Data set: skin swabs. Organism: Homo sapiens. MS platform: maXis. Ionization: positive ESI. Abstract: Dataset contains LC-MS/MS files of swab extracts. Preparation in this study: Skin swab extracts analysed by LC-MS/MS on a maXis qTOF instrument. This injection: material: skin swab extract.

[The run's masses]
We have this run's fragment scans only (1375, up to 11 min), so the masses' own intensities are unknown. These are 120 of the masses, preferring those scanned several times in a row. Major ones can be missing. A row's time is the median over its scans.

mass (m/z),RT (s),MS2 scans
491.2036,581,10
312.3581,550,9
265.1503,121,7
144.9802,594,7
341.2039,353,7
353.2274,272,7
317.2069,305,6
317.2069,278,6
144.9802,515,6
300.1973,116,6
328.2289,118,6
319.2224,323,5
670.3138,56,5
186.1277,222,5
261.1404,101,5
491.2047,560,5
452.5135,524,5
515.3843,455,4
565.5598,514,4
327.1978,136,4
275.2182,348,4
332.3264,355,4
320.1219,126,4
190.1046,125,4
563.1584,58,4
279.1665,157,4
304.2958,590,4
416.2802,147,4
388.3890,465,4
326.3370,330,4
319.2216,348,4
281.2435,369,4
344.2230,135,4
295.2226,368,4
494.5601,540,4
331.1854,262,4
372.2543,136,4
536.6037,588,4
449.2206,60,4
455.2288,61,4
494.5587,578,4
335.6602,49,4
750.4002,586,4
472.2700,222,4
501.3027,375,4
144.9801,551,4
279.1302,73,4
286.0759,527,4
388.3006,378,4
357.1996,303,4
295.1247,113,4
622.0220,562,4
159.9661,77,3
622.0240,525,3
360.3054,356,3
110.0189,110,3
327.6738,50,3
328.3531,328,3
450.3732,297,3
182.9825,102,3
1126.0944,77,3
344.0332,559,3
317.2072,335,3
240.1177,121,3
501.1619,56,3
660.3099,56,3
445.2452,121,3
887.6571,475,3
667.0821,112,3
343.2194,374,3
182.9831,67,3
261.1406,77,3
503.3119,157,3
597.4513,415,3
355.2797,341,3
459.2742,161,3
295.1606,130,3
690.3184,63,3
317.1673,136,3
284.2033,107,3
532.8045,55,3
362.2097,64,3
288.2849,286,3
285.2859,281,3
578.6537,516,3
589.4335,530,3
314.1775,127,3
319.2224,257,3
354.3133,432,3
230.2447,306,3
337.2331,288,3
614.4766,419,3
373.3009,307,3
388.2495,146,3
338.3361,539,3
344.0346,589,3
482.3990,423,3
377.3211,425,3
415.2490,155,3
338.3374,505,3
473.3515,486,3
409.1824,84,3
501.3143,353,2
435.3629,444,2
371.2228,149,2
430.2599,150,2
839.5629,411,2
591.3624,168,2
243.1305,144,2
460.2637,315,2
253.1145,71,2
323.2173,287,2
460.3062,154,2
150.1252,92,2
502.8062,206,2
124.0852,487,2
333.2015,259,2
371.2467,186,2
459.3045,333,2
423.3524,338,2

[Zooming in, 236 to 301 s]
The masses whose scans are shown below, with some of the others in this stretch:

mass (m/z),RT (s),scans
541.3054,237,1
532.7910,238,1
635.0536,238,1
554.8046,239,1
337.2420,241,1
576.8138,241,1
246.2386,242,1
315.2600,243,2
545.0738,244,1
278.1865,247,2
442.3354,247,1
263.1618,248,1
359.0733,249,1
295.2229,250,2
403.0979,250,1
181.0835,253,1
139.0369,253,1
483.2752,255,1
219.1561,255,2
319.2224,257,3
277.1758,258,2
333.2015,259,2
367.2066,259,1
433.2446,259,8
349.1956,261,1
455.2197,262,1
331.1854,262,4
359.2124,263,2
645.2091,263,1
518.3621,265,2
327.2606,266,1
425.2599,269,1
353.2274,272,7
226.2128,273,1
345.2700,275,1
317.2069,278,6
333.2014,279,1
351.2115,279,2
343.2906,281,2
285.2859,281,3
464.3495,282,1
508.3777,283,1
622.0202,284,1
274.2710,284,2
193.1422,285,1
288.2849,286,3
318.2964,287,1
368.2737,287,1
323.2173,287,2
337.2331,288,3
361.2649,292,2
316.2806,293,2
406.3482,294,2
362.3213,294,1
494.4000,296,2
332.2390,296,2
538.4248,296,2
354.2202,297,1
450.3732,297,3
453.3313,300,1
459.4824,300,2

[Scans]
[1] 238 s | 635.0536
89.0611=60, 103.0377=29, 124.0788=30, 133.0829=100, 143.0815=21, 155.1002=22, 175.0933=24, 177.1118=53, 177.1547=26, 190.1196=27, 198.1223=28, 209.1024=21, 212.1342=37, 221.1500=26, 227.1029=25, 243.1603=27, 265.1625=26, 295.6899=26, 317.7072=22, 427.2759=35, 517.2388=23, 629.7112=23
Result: Small ions: 103.0377 C4H7O3+, 89.0611 C4H9O2+. Often a marker: 89.0611 (polyethylene glycol unit); isomers are possible.

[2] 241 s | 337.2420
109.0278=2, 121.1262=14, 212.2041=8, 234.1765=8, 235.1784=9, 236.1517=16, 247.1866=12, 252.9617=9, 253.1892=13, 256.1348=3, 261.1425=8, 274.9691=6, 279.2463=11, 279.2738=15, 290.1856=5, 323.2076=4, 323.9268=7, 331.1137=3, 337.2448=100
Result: Ion formula probably C17H34N2NaO3+. Another ion of the same compound would help confirm this.

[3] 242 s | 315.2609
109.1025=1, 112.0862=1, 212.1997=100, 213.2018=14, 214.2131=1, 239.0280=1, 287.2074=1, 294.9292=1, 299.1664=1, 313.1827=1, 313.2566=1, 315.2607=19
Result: Tentatively 2-[3-(decanoylamino)propyl-dimethylazaniumyl]acetate, CCCCCCCCCC(=O)NCCC[N+](C)(C)CC(=O)[O-] (C17H34N2O3, [M+H]+). This scan alone may not settle the call.
Candidates for C17H34N2O3 [M+H]+, with the chance of each: 2-[3-(decanoylamino)propyl-dimethylazaniumyl]acetate, CCCCCCCCCC(=O)NCCC[N+](C)(C)CC(=O)[O-] 0.58; not listed 0.42
Assigned peaks: 315.2607 = C17H35N2O3+ (precursor); 212.1997 = C13H26NO+ loss of C4H9NO2

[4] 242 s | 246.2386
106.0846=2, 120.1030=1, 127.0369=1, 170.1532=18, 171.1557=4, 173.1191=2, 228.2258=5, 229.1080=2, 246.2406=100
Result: Small ions: 106.0846 C4H12NO2+.

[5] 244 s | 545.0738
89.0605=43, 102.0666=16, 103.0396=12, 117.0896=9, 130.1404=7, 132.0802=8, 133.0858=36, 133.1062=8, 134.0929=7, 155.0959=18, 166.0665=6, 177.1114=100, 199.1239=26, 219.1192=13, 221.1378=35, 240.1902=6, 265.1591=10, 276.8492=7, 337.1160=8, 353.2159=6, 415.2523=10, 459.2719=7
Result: Small ions: 89.0605 C4H9O2+. Often a marker: 89.0605 (polyethylene glycol unit); isomers are possible.

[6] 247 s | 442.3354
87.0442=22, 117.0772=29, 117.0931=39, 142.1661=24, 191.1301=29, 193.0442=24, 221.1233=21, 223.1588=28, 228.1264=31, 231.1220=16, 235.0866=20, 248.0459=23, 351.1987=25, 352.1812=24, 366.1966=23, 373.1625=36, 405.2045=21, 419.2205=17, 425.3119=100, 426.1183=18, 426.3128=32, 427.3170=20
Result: Losses from the precursor: NH3 to 425.3119. Small ions: 87.0442 C4H7O2+.

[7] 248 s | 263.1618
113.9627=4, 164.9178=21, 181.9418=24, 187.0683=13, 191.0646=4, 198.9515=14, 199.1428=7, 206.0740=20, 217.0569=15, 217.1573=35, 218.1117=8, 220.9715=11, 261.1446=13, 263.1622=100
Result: Ion formula probably C16H23O3+. This scan alone may not settle the call.

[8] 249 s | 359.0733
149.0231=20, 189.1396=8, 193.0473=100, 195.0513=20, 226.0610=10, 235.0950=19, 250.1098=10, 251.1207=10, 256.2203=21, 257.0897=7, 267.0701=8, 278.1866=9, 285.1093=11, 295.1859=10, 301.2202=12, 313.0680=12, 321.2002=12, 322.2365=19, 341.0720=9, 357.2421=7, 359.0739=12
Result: Likely formula C18H14O8 ([M+H]+, ion C18H15O8+). This scan alone may not settle the call.
Candidates for C18H14O8 [M+H]+, with the chance of each: O=C(OCCOC(=O)c1ccc2c(c1)OCO2)c1ccc2c(c1)OCO2 0.11; O=C(O)c1ccccc1C(=O)OCCOC(=O)c1ccccc1C(=O)O 0.09; 4-[2-(4-carboxybenzoyl)oxyethoxycarbonyl]benzoic acid, O=C(O)c1ccc(C(=O)OCCOC(=O)c2ccc(C(=O)O)cc2)cc1 0.08; 3-[2-(3-carboxybenzoyl)oxyethoxycarbonyl]benzoic acid, O=C(O)c1cccc(C(=O)OCCOC(=O)c2cccc(C(=O)O)c2)c1 0.04; not listed 0.68
Assigned peaks: 359.0739 = C18H15O8+ (precursor); 313.0680 = C17H13O6+ loss of CH2O2; 193.0473 = C10H9O4+ loss of C8H6O4; 149.0231 = C8H5O3+

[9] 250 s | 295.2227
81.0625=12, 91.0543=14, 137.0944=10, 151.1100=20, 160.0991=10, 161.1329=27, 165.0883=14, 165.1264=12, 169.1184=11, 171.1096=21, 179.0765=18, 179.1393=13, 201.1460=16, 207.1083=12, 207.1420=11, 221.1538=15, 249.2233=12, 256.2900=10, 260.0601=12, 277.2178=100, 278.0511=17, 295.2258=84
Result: The ion is C18H31O3+. This scan alone may not settle the call.
Assigned peaks: 295.2258 = C18H31O3+ (precursor); 277.2178 = C18H29O2+ loss of H2O; 249.2233 = C17H29O+ loss of CH2O2; 221.1538 = C14H21O2+ loss of C4H10O; 201.1460 = C11H21O3+ loss of C7H10; 165.1264 = C11H17O+ loss of C7H14O2; 161.1329 = C12H17+ loss of C6H14O3; 151.1100 = C10H15O+ loss of C8H16O2; 137.0944 = C9H13O+ loss of C9H18O2; 91.0543 = C7H7+

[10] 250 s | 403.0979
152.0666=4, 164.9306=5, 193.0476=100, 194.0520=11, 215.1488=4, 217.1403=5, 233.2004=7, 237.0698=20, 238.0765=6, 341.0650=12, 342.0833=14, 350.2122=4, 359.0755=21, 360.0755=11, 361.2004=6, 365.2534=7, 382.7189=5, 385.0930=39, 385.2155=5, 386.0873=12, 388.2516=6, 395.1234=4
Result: Likely formula C20H18O9 ([M+H]+, ion C20H19O9+). This scan alone may not settle the call.
Candidates for C20H18O9 [M+H]+, with the chance of each: O=C(O)c1ccc(C(=O)OCCOC(=O)c2ccc(C(=O)OCCO)cc2)cc1 0.45; O=C(O)c1ccc(C(=O)OCCOCCOC(=O)c2ccc(C(=O)O)cc2)cc1 0.03; not listed 0.52
Assigned peaks: 385.0930 = C20H17O8+ loss of H2O; 359.0755 = C18H15O8+ loss of C2H4O; 341.0650 = C18H13O7+ loss of C2H6O2; 193.0476 = C10H9O4+

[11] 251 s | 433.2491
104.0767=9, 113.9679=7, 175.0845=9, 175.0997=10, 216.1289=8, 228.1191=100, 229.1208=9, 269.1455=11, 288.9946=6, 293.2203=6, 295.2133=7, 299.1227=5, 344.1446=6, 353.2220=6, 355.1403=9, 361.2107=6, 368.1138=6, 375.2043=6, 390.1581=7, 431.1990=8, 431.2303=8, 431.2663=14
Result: Ion formula probably C18H38N2NaO8+. Another ion of the same compound would help confirm this.
Assigned peaks: 295.2133 = C14H31O6+ loss of C4H7N2NaO2; 269.1455 = C11H22N2NaO4+ loss of C7H16O4; 228.1191 = C9H19NNaO4+

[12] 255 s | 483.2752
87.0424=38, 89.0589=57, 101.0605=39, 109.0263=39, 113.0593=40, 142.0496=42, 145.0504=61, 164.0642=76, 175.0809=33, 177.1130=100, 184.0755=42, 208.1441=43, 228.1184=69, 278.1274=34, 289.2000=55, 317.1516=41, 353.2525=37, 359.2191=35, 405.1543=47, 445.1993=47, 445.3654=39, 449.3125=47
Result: Small ions: 89.0589 C4H9O2+, 87.0424 C4H7O2+. Often a marker: 89.0589 (polyethylene glycol unit); isomers are possible.

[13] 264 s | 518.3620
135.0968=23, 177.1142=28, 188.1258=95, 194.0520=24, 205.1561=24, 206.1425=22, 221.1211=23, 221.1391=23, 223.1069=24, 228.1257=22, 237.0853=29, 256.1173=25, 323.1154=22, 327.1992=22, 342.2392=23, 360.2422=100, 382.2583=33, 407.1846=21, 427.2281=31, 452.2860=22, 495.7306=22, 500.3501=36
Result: Losses from the precursor: H2O to 500.3501.

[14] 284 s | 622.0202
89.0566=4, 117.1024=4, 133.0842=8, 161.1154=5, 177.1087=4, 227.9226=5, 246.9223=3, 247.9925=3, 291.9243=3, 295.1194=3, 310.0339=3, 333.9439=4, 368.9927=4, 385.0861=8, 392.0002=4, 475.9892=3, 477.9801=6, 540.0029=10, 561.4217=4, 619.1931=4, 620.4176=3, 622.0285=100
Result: Small ions: 117.1024 C5H13N2O+.

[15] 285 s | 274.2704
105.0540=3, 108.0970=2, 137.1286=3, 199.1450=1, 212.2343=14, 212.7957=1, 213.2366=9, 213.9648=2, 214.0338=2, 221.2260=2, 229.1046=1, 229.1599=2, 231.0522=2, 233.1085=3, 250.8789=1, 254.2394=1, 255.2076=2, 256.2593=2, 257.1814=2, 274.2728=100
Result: Ion formula probably C16H36NO2+. This scan alone may not settle the call.

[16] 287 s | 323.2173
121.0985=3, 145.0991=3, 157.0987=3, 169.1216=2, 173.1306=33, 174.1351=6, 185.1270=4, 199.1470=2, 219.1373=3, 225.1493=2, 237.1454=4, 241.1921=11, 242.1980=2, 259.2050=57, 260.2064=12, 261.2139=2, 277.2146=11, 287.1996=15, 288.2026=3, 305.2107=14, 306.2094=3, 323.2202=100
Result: Ion formula probably C19H31O4+.
Assigned peaks: 305.2107 = C19H29O3+ loss of H2O; 287.1996 = C19H27O2+ loss of 2 H2O; 277.2146 = C18H29O2+ loss of CH2O2; 259.2050 = C18H27O+ loss of CH2O2 + H2O; 241.1921 = C18H25+; 237.1454 = C14H21O3+ loss of C5H10O; 219.1373 = C14H19O2+ loss of C5H12O2; 173.1306 = C13H17+ loss of C6H14O4; 145.0991 = C11H13+ loss of C8H18O4

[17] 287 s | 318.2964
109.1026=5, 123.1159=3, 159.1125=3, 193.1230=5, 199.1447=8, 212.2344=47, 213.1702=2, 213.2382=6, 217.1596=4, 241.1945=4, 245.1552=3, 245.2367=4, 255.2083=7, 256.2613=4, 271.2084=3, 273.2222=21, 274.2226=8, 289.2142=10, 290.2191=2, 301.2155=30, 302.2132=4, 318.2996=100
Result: Ion formula probably C18H40NO3+.

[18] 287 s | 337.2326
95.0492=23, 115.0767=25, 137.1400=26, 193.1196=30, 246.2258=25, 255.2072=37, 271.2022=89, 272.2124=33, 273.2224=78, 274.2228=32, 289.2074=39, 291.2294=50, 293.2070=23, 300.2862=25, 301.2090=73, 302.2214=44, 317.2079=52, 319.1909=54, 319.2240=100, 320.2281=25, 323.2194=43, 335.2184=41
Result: Losses from the precursor: H2O to 319.2240, 2 H2O to 301.2090, CH2O2 to 291.2294.

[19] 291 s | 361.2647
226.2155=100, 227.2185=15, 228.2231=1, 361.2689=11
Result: Ion formula probably C18H37N2O5+. This scan alone may not settle the call.
Candidates for C18H36N2O5 [M+H]+, with the chance of each: CCCCCCCCCCCC(=O)NCCN(CC(=O)O)C(O)CO 0.28; not listed 0.72
Assigned peaks: 361.2689 = C18H37N2O5+ (precursor); 226.2155 = C14H28NO+ loss of C4H9NO4

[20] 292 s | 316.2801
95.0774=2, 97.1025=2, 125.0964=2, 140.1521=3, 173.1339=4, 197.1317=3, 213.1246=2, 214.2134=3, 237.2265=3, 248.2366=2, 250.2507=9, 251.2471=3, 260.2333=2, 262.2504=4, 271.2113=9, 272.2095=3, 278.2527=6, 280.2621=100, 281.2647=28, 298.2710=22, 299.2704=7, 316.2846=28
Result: Ion formula probably C18H38NO3+.
Assigned peaks: 316.2846 = C18H38NO3+ (precursor); 298.2710 = C18H36NO2+ loss of H2O; 280.2621 = C18H34NO+ loss of 2 H2O; 250.2507 = C17H32N+; 173.1339 = C13H17+

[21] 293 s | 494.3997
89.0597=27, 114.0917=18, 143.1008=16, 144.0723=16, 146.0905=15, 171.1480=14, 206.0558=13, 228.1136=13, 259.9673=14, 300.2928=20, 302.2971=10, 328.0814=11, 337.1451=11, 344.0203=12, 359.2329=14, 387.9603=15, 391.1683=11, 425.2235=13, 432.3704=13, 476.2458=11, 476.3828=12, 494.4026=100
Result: Ion formula probably C26H56NO7+. This scan alone may not settle the call.

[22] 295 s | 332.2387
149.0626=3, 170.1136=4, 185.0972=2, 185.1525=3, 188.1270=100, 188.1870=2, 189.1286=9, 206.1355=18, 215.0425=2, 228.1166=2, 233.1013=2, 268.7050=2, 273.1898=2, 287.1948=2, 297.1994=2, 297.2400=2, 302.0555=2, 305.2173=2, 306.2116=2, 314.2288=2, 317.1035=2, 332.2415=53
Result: Likely formula C17H33NO5 ([M+H]+, ion C17H34NO5+). This scan alone may not settle the call.
Candidates for C17H33NO5 [M+H]+, with the chance of each: CCCCCCCC(=O)OCCCNC(=O)C(O)C(C)(C)CO (in silico) 0.13; not listed 0.87
Assigned peaks: 332.2415 = C17H34NO5+ (precursor); 188.1270 = C9H18NO3+ loss of C8H16O2

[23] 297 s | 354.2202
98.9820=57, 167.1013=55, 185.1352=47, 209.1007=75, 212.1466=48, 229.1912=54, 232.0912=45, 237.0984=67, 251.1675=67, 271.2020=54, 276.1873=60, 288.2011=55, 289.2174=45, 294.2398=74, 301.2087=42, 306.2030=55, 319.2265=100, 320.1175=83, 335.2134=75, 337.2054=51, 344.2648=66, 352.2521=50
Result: Appears at about the same time as scan 22, and together they fit one molecule, C17H33NO5, as [M+H]+ there and [M+Na]+ here. The ion is then C17H33NNaO5+.

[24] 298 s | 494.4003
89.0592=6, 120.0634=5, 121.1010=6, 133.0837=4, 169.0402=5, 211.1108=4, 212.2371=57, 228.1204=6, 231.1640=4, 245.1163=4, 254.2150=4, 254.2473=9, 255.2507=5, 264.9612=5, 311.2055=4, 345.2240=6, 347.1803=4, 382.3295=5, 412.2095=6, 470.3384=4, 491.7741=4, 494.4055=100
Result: Ion formula probably C26H56NO7+. This scan alone may not settle the call.
Assigned peaks: 494.4055 = C26H56NO7+ (precursor); 382.3295 = C23H44NO3+; 311.2055 = C14H31O7+ loss of C12H25N; 254.2473 = C16H32NO+; 228.1204 = C11H18NO4+; 212.2371 = C14H30N+; 121.1010 = C9H13+

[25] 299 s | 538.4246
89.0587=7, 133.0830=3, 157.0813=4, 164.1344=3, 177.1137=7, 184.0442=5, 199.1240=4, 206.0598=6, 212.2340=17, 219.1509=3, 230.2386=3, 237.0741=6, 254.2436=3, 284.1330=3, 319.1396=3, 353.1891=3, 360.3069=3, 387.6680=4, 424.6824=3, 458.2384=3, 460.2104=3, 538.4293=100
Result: Ion formula probably C28H60NO8+. This scan alone may not settle the call.

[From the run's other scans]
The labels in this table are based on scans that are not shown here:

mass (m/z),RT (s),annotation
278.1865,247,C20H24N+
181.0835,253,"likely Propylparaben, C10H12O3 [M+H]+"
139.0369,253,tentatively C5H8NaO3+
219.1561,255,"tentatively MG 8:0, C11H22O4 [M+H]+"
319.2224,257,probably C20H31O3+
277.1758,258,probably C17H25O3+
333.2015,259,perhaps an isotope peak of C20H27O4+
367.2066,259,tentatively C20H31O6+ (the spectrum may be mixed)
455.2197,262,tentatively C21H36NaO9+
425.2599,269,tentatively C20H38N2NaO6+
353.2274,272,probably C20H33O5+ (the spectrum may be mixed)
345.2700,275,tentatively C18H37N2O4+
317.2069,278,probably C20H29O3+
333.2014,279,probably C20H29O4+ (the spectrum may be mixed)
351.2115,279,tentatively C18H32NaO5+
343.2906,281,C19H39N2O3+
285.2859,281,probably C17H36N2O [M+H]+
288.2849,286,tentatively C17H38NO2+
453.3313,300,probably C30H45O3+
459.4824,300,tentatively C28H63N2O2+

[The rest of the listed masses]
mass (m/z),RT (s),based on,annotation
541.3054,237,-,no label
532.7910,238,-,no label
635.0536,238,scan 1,no label
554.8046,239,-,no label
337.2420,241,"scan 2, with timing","probably [M+Na]+ of the molecule that gives 315.2600 (C17H34N2O3), usually a lab contaminant"
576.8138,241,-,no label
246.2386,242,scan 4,no label
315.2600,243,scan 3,"tentatively 2-[3-(decanoylamino)propyl-dimethylazaniumyl]acetate, C17H34N2O3 [M+H]+, usually a lab contaminant"
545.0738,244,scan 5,no label
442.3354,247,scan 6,no label
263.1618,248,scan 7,tentatively C16H23O3+
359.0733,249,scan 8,probably C18H14O8 [M+H]+
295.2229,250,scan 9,probably C18H31O3+
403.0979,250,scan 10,probably C20H18O9 [M+H]+
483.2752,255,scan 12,no label
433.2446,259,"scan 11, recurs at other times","tentatively C18H38N2NaO8+ (perhaps background, or a peak's tail)"
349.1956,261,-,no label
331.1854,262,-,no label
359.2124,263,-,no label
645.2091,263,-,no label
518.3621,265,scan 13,no label
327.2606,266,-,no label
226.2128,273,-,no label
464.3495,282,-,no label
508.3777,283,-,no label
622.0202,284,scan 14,no label
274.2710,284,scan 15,"tentatively C16H36NO2+, in a PEG-type series, so probably a contaminant"
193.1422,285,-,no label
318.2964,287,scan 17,"tentatively C18H40NO3+, in a PEG-type series, so probably a contaminant"
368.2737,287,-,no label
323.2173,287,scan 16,tentatively C19H31O4+
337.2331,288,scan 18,no label
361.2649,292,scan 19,tentatively C18H37N2O5+
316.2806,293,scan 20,tentatively C18H38NO3+
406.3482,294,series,"probably a PEG-type polymer or detergent, one of a series 44.026 Da apart in neutral mass"
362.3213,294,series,"probably a PEG-type polymer or detergent, one of a series 44.026 Da apart in neutral mass"
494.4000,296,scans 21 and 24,"tentatively C26H56NO7+, in a PEG-type series, so probably a contaminant"
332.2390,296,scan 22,probably C17H33NO5 [M+H]+
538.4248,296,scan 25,"tentatively C28H60NO8+, in a PEG-type series, so probably a contaminant"
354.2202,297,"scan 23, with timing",probably [M+Na]+ of the molecule that gives 332.2390 (C17H33NO5)
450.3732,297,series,"probably a PEG-type polymer or detergent, one of a series 44.026 Da apart in neutral mass"

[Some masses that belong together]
- At 243 s, 2 masses probably come from one molecule, tentatively 2-[3-(decanoylamino)propyl-dimethylazaniumyl]acetate (C17H34N2O3), usually a lab contaminant: 315.2600 [M+H]+ and 337.2420 [M+Na]+.
- At 296 s, 2 masses probably come from one molecule, C17H33NO5: 332.2390 [M+H]+ and 354.2202 [M+Na]+.